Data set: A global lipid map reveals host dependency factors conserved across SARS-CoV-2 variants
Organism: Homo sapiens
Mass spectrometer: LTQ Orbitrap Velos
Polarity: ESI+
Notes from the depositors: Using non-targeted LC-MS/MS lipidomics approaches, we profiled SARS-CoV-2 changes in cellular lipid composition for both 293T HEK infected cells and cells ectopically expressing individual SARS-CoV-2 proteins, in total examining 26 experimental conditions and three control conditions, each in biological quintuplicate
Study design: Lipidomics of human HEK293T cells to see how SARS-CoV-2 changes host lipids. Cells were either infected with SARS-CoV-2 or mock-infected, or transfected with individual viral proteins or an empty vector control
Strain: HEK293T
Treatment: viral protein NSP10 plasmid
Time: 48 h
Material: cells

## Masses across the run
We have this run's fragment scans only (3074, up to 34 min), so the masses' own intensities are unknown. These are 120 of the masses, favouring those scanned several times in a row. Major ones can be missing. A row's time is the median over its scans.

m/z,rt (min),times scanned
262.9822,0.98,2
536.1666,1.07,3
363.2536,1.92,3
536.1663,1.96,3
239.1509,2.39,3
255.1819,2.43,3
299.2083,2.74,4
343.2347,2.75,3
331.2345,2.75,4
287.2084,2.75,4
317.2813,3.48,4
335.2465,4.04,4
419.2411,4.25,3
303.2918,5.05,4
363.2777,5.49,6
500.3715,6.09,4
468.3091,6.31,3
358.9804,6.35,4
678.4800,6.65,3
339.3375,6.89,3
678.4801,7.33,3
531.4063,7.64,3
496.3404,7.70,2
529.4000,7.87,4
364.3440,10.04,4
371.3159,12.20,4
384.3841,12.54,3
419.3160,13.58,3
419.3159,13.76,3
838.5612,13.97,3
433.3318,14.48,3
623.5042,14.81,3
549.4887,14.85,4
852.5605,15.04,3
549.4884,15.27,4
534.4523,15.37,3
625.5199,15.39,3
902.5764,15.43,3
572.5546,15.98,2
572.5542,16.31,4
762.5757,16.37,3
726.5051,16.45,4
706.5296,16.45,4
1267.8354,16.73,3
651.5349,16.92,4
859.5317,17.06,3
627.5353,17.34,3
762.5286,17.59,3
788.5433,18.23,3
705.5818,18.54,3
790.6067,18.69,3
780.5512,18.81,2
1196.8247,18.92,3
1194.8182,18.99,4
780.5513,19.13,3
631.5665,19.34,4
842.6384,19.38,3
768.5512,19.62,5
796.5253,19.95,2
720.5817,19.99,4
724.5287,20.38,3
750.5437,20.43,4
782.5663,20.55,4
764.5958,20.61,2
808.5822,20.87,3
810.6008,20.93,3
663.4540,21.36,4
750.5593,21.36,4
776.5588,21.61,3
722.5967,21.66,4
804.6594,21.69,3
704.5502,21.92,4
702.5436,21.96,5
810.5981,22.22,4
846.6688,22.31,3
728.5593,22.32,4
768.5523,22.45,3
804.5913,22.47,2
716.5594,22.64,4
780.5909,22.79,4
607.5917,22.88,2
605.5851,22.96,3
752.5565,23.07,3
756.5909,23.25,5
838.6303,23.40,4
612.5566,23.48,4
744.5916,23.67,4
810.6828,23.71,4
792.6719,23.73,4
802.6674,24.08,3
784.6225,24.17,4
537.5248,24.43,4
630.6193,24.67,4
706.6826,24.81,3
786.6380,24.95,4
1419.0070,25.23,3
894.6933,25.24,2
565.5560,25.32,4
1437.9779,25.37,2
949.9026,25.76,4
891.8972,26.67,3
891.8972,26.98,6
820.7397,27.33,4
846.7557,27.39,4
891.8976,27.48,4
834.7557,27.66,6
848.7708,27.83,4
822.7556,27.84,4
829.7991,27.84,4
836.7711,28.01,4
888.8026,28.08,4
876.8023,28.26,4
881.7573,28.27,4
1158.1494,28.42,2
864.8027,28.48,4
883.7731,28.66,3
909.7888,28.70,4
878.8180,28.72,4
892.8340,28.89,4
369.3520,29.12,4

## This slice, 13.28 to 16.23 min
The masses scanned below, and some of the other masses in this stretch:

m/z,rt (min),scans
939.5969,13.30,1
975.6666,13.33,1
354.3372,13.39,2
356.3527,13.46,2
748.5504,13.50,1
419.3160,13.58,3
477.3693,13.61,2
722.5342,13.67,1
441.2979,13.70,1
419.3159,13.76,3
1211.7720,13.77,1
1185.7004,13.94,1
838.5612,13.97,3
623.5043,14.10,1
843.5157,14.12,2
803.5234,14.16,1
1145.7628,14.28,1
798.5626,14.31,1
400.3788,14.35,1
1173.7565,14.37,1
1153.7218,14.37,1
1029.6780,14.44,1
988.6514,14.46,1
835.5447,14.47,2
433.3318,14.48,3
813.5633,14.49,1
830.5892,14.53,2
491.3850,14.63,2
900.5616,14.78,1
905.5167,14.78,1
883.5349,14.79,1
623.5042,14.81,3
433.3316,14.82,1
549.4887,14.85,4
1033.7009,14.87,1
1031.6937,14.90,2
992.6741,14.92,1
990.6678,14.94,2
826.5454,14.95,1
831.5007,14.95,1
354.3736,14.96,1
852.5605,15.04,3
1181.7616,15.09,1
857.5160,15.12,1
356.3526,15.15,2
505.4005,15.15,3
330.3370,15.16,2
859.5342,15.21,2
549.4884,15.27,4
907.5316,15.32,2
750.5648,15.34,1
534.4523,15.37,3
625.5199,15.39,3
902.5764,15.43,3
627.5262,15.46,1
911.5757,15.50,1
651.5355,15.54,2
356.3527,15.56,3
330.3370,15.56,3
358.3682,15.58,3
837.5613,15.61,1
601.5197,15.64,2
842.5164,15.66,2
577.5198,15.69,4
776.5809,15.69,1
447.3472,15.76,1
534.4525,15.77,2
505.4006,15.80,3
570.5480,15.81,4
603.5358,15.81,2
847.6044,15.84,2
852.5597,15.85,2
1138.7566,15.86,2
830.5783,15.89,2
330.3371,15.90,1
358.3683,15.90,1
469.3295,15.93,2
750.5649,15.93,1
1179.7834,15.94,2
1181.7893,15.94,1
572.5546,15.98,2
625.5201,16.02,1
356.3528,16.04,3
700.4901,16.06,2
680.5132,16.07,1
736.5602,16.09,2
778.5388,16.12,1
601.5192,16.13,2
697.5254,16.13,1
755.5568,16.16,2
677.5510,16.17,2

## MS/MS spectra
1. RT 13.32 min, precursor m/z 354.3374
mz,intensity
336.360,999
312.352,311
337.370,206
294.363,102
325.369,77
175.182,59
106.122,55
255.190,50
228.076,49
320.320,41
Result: Tentative composition C22H44NO2+. This scan alone may not settle the call. Some main peaks are unassigned, so the spectrum may be mixed.

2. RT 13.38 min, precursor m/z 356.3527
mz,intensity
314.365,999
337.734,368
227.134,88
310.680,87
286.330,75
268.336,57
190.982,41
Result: The ion is C22H46NO2+. Some main peaks are unassigned, so the spectrum may be mixed.

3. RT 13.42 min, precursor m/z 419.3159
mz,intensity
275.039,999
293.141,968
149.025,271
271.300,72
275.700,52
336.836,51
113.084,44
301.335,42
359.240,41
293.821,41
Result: Tentative composition C26H43O4+. This scan alone may not settle the call. Some main peaks are unassigned, so the spectrum may be mixed.

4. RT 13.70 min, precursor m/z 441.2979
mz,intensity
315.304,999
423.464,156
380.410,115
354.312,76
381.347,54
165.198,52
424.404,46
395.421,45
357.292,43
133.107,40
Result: Tentative composition C26H42NaO4+. Estimated probability 0.68.
Annotated peaks:
315.304: C23H39+
Structure candidates for C26H42O4 [M+Na]+, most likely first:
Diisononyl phthalate, CC(C)CCCCCCOC(=O)c1ccccc1C(=O)OCCCCCCC(C)C 9%
Maxacalcitol, C=C1C(=CC=C2CCCC3(C)C2CCC3C(C)OCCC(C)(C)O)CC(O)CC1O 5%
Octyl decyl phthalate, CCCCCCCCCCOC(=O)c1ccccc1C(=O)OCCCCCCCC 3%
other 83%

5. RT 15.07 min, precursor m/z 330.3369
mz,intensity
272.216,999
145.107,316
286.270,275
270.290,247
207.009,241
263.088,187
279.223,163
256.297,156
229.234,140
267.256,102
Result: Tentative composition C20H44NO2+. Some main peaks are unassigned, so the spectrum may be mixed.

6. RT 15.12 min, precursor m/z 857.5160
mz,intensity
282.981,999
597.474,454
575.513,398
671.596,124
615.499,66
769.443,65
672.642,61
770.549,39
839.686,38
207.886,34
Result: Tentative composition C43H79NaO13P+. This scan alone may not settle the call.

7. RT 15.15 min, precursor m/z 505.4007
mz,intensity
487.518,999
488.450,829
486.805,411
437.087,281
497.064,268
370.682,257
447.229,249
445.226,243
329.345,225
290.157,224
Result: Tentative composition C30H53N2O4+. This scan alone may not settle the call. Some main peaks are unassigned, so the spectrum may be mixed.

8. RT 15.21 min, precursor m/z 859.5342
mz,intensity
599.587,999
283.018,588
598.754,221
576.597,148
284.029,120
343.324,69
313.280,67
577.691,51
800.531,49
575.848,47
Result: Tentative composition C45H80O13P+. This scan alone may not settle the call. Some main peaks are unassigned, so the spectrum may be mixed.

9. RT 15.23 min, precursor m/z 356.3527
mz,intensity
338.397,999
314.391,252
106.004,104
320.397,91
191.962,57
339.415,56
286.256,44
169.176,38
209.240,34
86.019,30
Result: The ion is C22H46NO2+. Some main peaks are unassigned, so the spectrum may be mixed.

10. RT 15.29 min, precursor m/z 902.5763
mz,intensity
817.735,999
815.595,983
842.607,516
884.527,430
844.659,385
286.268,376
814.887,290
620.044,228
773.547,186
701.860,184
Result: Tentative composition C47H85NO13P+.

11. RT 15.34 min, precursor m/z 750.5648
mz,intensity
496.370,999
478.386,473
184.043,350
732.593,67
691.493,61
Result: Tentative composition C40H81NO9P+. This scan alone may not settle the call.

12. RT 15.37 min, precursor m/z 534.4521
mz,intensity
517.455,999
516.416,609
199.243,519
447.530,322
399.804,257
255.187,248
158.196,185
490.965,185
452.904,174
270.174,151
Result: Tentative composition C33H60NO4+. Some main peaks are unassigned, so the spectrum may be mixed.

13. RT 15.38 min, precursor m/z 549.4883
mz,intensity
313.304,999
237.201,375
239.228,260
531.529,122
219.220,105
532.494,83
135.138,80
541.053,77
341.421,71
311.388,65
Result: The ion is C35H65O4+. This scan alone may not settle the call. Some main peaks are unassigned, so the spectrum may be mixed.

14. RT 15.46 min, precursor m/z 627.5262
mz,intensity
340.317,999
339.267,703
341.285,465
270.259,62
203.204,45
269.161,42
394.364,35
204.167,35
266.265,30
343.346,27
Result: Tentative composition C41H69O4+. What was isolated is the M+2 isotope of that ion.

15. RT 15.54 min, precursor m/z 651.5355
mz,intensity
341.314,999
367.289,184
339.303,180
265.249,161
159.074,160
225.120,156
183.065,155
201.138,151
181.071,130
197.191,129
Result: The ion is C43H71O4+. This scan alone may not settle the call. Some main peaks are unassigned, so the spectrum may be mixed.

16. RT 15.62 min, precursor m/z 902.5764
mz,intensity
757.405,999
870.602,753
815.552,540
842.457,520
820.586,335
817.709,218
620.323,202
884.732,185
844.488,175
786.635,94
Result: The ion is C47H85NO13P+. Another ion of the same compound would help confirm this.

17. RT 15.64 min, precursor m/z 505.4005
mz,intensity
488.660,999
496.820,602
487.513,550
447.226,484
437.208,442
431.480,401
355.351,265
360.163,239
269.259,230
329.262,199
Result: Tentative composition C30H53N2O4+. This scan alone may not settle the call. Some main peaks are unassigned, so the spectrum may be mixed.

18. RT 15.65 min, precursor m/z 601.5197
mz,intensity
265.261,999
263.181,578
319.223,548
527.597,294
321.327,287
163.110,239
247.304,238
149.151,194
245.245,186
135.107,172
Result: Tentative composition C39H69O4+. Some main peaks are unassigned, so the spectrum may be mixed.

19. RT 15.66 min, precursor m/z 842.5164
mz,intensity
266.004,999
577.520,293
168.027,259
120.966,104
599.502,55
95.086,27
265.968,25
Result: Tentative composition C42H78NNaO12P+. Estimated probability 0.57.
Annotated peaks:
577.520: C37H69O4+
266.004: C5H10NNaO8P+
168.027: C5H7NNaO4+

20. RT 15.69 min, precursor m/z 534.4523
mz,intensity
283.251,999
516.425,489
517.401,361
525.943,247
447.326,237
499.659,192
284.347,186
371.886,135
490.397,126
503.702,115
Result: Tentative composition C33H60NO4+. Some main peaks are unassigned, so the spectrum may be mixed.

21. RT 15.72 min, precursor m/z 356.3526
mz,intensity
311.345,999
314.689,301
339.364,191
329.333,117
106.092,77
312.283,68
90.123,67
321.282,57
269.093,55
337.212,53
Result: The ion is C22H46NO2+. Some main peaks are unassigned, so the spectrum may be mixed.

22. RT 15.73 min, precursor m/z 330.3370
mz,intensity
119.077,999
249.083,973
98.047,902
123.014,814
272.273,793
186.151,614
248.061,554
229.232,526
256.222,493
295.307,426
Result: Tentative composition C20H44NO2+. Some main peaks are unassigned, so the spectrum may be mixed.

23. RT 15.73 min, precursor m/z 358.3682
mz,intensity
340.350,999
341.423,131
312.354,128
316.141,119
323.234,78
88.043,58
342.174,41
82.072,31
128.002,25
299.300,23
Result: Tentative composition C22H48NO2+.

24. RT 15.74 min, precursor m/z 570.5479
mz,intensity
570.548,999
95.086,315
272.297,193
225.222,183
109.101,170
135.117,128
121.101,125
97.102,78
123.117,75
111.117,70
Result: Low-mass fragments fit 135.117 C10H15+, 123.117 C9H15+, 121.101 C9H13+, 111.117 C8H15+, 109.101 C8H13+, 97.102 C7H13+, 95.086 C7H11+. No formula scored well. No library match.

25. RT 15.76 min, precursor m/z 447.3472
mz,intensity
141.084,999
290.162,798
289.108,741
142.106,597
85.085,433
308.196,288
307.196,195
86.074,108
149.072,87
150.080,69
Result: Tentative composition C28H47O4+. This scan alone may not settle the call. Some main peaks are unassigned, so the spectrum may be mixed.

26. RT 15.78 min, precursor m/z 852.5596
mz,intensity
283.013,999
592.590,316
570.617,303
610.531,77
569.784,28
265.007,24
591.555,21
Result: Tentative composition C43H83NO13P+. This scan alone may not settle the call.

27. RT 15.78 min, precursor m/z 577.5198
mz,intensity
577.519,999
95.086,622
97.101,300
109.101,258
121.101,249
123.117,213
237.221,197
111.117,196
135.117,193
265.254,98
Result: C37H69O4+; most likely C37H70O5 as [M+H-H2O]+. No structure assigned. Estimated probability 0.91. Class: Glycerolipids.
Annotated peaks:
577.519: C37H69O4+ (precursor)
237.221: C16H29O+
135.117: C10H15+
123.117: C9H15+
121.101: C9H13+
111.117: C8H15+
109.101: C8H13+
97.101: C7H13+
95.086: C7H11+

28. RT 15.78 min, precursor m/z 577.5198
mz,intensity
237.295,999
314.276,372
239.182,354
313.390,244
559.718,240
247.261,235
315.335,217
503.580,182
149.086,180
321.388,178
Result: The ion is C37H69O4+. This scan alone may not settle the call. Some main peaks are unassigned, so the spectrum may be mixed.

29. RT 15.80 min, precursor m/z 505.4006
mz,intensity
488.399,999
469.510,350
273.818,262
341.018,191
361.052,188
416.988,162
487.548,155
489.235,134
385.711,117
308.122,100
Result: Tentative composition C30H53N2O4+. Some main peaks are unassigned, so the spectrum may be mixed.

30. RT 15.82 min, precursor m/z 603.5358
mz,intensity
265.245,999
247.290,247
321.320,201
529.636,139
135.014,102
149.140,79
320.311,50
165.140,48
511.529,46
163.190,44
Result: The ion is C39H71O4+. This scan alone may not settle the call. Some main peaks are unassigned, so the spectrum may be mixed.

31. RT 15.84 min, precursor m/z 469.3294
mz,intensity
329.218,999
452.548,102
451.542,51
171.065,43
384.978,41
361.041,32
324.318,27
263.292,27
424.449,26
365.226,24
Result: Tentative composition C28H46NaO4+. Another ion of the same compound would help confirm this. Some main peaks are unassigned, so the spectrum may be mixed.

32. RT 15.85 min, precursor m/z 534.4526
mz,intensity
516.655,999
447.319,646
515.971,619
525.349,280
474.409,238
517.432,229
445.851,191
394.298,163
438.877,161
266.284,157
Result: Tentative composition C33H60NO4+. Some main peaks are unassigned, so the spectrum may be mixed.

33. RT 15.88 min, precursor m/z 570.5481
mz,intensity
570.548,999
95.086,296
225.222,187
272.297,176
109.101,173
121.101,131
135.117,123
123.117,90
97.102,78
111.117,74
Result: Low-mass fragments fit 135.117 C10H15+, 123.117 C9H15+, 121.101 C9H13+, 111.117 C8H15+, 109.101 C8H13+, 97.102 C7H13+, 95.086 C7H11+. No formula scored well. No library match.

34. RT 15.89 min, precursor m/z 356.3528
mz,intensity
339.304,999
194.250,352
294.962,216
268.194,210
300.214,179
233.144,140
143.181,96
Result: Tentative composition C22H46NO2+. Some main peaks are unassigned, so the spectrum may be mixed.

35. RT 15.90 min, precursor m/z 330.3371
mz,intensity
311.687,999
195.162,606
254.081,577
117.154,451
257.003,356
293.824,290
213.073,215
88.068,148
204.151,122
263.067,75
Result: Tentative composition C20H44NO2+. Some main peaks are unassigned, so the spectrum may be mixed.

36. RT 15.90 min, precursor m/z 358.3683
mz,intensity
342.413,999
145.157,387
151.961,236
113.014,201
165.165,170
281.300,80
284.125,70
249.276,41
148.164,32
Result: Tentative composition C22H48NO2+. Some main peaks are unassigned, so the spectrum may be mixed.

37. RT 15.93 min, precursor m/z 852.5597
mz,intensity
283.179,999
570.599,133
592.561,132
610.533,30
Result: Tentative composition C43H83NO13P+. This scan alone may not settle the call. Estimated probability 0.76.
Annotated peaks:
570.599: C40H76N+
283.179: C15H25NO4+•

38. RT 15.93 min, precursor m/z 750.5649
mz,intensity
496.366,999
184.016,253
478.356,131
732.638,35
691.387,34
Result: Tentative composition C40H81NO9P+. This scan alone may not settle the call. Some main peaks are unassigned, so the spectrum may be mixed.

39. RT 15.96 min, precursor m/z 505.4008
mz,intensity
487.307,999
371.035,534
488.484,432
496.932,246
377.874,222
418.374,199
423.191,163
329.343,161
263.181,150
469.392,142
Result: Tentative composition C30H53N2O4+. This scan alone may not settle the call. Some main peaks are unassigned, so the spectrum may be mixed.

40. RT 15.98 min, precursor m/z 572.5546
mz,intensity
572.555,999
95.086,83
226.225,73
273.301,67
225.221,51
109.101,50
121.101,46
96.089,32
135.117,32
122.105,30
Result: Low-mass fragments fit 135.117 C10H15+, 121.101 C9H13+, 109.101 C8H13+, 95.086 C7H11+. No formula scored well. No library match.

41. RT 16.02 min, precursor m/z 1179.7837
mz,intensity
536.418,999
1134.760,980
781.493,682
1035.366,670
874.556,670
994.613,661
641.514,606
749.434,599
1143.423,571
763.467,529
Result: Neutral losses: CH3NO to 1134.760. No formula scored well. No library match.

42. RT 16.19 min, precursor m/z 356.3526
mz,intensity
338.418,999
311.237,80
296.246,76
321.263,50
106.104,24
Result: The ion is C22H46NO2+. Some main peaks are unassigned, so the spectrum may be mixed.

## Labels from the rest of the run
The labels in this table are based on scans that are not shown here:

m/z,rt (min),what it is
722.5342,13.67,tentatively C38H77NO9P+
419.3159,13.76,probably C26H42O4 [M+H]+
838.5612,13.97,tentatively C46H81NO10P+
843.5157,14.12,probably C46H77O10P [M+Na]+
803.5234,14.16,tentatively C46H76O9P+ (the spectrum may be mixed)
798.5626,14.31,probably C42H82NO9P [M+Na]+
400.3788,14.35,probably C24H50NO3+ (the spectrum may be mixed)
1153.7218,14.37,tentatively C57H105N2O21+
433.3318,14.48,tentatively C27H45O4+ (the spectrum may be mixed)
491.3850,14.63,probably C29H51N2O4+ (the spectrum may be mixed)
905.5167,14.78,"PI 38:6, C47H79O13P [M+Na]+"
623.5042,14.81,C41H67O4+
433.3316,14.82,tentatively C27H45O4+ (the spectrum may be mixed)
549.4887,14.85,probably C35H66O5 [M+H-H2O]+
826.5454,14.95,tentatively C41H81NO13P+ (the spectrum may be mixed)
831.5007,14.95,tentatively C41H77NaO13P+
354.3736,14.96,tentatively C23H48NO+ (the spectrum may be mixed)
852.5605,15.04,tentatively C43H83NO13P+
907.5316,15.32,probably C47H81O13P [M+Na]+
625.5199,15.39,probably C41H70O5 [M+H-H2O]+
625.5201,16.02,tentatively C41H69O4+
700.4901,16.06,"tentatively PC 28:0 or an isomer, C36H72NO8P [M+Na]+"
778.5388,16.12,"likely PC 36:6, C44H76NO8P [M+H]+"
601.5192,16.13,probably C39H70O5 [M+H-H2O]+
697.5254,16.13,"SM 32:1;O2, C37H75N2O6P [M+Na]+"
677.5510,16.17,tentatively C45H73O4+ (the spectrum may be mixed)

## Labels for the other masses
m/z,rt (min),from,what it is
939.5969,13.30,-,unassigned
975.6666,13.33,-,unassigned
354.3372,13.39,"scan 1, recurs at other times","tentatively C22H44NO2+ (the spectrum may be mixed) (perhaps background, or a peak's tail)"
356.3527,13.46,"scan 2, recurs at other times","probably C22H46NO2+ (the spectrum may be mixed) (perhaps background, or a peak's tail)"
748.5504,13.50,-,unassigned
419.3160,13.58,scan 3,tentatively C26H43O4+ (the spectrum may be mixed)
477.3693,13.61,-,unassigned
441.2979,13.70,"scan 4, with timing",probably [M+Na]+ of the molecule that gives 419.3159 (C26H42O4)
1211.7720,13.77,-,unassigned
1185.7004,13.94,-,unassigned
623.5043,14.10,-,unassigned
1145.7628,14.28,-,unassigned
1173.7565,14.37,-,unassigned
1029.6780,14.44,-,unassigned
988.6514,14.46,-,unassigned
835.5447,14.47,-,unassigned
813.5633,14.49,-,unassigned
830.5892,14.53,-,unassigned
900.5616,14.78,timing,probably [M+NH4]+ of the molecule that gives 905.5167 (PI 38:6)
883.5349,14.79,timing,probably [M+H]+ of the molecule that gives 905.5167 (PI 38:6)
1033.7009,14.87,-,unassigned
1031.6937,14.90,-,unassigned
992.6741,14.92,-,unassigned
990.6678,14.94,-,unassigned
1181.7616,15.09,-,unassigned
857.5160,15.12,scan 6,tentatively C43H79NaO13P+
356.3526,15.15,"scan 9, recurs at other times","probably C22H46NO2+ (the spectrum may be mixed) (perhaps background, or a peak's tail)"
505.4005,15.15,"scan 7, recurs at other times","tentatively C30H53N2O4+ (the spectrum may be mixed) (perhaps background, or a peak's tail)"
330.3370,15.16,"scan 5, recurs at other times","tentatively C20H44NO2+ (the spectrum may be mixed) (perhaps background, or a peak's tail)"
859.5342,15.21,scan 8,tentatively C45H80O13P+ (the spectrum may be mixed)
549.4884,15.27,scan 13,probably C35H65O4+ (the spectrum may be mixed)
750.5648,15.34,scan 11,tentatively C40H81NO9P+
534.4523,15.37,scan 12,tentatively C33H60NO4+ (the spectrum may be mixed)
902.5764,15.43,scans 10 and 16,tentatively C47H85NO13P+
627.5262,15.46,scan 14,perhaps an isotope peak of C41H69O4+
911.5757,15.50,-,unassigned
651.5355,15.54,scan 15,probably C43H71O4+ (the spectrum may be mixed)
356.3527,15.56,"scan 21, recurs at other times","probably C22H46NO2+ (the spectrum may be mixed) (perhaps background, or a peak's tail)"
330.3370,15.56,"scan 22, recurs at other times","tentatively C20H44NO2+ (the spectrum may be mixed) (perhaps background, or a peak's tail)"
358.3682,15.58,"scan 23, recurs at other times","tentatively C22H48NO2+ (perhaps background, or a peak's tail)"
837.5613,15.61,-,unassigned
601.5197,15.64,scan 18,tentatively C39H69O4+ (the spectrum may be mixed)
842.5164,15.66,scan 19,tentatively C42H78NNaO12P+
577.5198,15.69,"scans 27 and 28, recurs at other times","probably C37H70O5 [M+H-H2O]+ (perhaps background, or a peak's tail)"
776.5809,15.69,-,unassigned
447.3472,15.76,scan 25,tentatively C28H47O4+ (the spectrum may be mixed)
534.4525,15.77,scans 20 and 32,tentatively C33H60NO4+ (the spectrum may be mixed)
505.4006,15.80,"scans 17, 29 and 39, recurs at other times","tentatively C30H53N2O4+ (the spectrum may be mixed) (perhaps background, or a peak's tail)"
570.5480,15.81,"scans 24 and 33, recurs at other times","unassigned (perhaps background, or a peak's tail)"
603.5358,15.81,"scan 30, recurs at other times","probably C39H71O4+ (the spectrum may be mixed) (perhaps background, or a peak's tail)"
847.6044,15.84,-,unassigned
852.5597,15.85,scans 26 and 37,tentatively C43H83NO13P+
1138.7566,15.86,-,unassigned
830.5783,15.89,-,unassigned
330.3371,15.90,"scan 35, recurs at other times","tentatively C20H44NO2+ (the spectrum may be mixed) (perhaps background, or a peak's tail)"
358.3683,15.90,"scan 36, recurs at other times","tentatively C22H48NO2+ (the spectrum may be mixed) (perhaps background, or a peak's tail)"
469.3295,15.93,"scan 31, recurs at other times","tentatively C28H46NaO4+ (the spectrum may be mixed) (perhaps background, or a peak's tail)"
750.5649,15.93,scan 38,tentatively C40H81NO9P+ (the spectrum may be mixed)
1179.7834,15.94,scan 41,unassigned
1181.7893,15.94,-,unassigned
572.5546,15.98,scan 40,unassigned
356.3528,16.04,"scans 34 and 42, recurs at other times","tentatively C22H46NO2+ (the spectrum may be mixed) (perhaps background, or a peak's tail)"
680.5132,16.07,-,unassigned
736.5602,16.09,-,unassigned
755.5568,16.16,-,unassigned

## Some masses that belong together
- At 13.76 min, 2 masses probably come from one molecule, C26H42O4: 419.3159 [M+H]+ and 441.2979 [M+Na]+.
- At 14.78 min, 3 masses probably come from one molecule, PI 38:6 (C47H79O13P): 905.5167 [M+Na]+, 883.5349 [M+H]+ and 900.5616 [M+NH4]+.